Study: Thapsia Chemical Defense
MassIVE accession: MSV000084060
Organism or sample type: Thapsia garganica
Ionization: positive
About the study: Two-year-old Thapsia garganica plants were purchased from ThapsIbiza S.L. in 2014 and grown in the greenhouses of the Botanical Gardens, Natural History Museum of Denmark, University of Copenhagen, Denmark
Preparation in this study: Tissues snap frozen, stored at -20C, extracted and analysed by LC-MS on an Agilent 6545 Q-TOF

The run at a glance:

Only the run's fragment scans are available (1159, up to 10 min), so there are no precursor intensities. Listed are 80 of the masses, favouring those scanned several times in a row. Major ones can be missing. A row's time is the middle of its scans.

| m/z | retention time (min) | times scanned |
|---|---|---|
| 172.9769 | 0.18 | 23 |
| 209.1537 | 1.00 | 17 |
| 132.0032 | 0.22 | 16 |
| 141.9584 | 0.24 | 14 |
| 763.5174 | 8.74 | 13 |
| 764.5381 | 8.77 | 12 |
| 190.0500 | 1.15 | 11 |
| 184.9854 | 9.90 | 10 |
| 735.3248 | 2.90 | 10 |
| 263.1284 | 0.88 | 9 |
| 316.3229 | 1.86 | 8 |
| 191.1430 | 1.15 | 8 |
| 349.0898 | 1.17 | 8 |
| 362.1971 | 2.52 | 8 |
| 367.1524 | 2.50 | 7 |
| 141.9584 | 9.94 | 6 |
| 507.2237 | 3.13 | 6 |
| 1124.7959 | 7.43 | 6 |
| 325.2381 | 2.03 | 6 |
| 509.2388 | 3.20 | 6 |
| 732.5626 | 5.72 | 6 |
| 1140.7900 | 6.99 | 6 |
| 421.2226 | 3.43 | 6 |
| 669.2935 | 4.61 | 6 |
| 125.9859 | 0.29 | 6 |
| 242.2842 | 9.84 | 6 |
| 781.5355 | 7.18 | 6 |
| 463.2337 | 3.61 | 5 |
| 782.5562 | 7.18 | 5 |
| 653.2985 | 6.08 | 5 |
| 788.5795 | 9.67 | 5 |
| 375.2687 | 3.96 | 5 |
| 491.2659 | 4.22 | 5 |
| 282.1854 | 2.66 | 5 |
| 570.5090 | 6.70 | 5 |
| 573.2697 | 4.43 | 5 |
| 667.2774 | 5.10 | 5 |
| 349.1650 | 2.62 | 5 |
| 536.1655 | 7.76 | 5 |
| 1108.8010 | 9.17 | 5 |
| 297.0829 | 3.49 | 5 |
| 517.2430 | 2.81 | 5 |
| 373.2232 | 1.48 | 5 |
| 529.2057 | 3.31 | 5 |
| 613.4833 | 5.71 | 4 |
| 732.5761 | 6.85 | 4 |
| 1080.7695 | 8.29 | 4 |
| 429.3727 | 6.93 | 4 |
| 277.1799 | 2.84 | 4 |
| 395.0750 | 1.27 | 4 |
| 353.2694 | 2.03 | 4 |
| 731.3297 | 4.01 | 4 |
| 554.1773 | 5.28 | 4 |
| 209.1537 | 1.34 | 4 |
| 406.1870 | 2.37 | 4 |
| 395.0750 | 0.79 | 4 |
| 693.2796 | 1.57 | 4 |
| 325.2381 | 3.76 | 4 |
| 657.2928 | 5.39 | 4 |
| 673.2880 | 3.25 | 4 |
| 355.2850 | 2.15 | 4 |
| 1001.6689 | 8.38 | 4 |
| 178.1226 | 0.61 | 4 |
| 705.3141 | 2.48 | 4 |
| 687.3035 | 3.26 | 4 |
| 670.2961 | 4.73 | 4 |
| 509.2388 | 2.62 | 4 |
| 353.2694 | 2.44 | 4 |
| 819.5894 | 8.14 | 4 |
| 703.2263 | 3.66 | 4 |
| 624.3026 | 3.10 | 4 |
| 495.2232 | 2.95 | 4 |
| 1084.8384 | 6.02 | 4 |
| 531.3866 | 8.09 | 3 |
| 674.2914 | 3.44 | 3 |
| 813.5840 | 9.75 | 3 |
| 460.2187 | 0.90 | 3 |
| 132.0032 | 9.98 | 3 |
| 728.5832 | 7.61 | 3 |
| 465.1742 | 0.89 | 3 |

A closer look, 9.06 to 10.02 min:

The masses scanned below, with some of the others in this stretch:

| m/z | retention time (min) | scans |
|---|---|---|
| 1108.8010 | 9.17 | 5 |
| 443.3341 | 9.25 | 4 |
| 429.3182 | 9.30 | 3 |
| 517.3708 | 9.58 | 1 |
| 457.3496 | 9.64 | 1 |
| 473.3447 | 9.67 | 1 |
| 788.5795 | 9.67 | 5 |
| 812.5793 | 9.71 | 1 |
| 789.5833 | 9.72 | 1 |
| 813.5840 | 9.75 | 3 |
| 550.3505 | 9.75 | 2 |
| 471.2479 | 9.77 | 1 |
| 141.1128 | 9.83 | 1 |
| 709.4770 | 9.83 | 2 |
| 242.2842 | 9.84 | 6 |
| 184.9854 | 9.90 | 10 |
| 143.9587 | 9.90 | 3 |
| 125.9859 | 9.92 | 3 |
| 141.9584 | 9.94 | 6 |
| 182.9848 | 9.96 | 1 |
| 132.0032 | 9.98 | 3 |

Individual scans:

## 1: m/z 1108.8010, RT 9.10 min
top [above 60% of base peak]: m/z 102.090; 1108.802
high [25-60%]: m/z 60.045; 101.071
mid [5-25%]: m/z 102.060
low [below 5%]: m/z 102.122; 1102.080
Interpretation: Fragments with one fitting formula: 101.071 C4H9N2O+, 60.045 C2H6NO+. Formula: undetermined. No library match.

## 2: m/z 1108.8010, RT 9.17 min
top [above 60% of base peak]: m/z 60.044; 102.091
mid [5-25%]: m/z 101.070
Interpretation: Fragments with one fitting formula: 101.070 C4H9N2O+, 60.044 C2H6NO+. Formula: undetermined. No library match.

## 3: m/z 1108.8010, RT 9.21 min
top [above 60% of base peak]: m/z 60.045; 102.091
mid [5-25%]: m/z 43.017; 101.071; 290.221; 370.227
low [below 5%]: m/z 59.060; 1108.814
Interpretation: Fragments with one fitting formula: 101.071 C4H9N2O+, 60.045 C2H6NO+, 43.017 C2H3O+. Formula: undetermined. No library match.

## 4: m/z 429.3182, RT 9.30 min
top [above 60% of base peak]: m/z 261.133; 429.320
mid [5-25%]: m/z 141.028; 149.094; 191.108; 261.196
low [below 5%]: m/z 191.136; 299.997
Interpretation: Tentative composition C22H46NaO6+.

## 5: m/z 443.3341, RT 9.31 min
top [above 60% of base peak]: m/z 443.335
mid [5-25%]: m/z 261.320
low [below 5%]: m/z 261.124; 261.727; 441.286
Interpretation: Tentative composition C23H48NaO6+. A better scan would help confirm this.

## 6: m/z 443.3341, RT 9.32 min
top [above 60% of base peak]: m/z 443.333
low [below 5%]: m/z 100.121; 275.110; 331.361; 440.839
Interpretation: Tentative composition C23H48NaO6+. A better scan would help confirm this.

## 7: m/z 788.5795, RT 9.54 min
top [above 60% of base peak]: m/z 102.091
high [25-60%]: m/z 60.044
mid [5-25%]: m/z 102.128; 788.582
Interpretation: Fragments with one fitting formula: 102.128 C6H16N+, 60.044 C2H6NO+. Formula: undetermined. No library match.

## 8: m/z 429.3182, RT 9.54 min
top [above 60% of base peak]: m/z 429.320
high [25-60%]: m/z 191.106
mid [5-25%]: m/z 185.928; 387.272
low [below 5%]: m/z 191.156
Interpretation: Tentative composition C22H46NaO6+. A better scan would help confirm this.

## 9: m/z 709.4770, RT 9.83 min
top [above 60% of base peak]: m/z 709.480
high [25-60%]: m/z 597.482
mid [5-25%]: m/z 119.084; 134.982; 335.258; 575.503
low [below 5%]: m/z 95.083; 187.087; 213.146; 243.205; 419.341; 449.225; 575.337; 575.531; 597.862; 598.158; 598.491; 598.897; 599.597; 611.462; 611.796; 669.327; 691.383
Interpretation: [M+Na]+ of C38H71O8P; probably CCCCCC=CCC=CCCCCCCCC(=O)OC(COC(=O)CCCCCCCCCCCCCCC)COP(=O)(O)OC or a near isomer. (p = 0.75). Likely class: Glycerophospholipids.
Annotated peaks: 709.480 = C38H71NaO8P+ (precursor) | 598.491 = C37H67NaO4+• | 335.258 = C21H35O3+ | 213.146 = C10H22NaO3+ | 134.982 = CH5NaO4P+ | 119.084 = C9H11+
Candidates for C38H71O8P [M+Na]+, with the chance of each: CCCCCC=CCC=CCCCCCCCC(=O)OC(COC(=O)CCCCCCCCCCCCCCC)COP(=O)(O)OC (32%) | CCCC=CCC=CCCCCCCCC(=O)OC(COC(=O)CCCCCCCCCCCCCCCCC)COP(=O)(O)OC (4%) | none of these (64%)

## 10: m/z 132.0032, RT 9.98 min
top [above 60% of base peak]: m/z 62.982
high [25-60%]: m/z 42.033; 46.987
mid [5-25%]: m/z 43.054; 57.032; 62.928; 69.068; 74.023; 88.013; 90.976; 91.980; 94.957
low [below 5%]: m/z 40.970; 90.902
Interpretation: Reads as inorganic or metal-containing ion. (p = 0.80)

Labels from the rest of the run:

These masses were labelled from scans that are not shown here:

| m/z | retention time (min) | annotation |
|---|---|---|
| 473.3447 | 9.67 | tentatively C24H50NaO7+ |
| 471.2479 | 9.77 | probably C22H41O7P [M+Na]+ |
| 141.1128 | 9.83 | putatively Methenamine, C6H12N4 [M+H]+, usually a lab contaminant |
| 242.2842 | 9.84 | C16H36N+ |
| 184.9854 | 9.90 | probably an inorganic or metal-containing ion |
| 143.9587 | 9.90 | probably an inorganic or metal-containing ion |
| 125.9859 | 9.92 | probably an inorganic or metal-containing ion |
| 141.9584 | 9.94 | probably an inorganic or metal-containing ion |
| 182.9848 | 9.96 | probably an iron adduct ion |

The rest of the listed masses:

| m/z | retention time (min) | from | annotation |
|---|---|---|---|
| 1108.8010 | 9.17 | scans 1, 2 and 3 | no label |
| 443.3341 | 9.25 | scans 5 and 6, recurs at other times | tentatively C23H48NaO6+ (perhaps background, or a peak's tail) |
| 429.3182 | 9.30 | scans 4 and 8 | tentatively C22H46NaO6+ |
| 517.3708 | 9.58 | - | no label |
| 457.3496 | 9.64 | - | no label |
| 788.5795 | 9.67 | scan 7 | no label |
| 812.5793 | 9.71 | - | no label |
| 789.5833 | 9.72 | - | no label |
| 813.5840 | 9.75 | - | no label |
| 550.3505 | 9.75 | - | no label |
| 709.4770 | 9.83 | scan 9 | likely CCCCCC=CCC=CCCCCCCCC(=O)OC(COC(=O)CCCCCCCCCCCCCCC)COP(=O)(O)OC or an isomer, C38H71O8P [M+Na]+ |
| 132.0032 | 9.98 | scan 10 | probably an inorganic or metal-containing ion |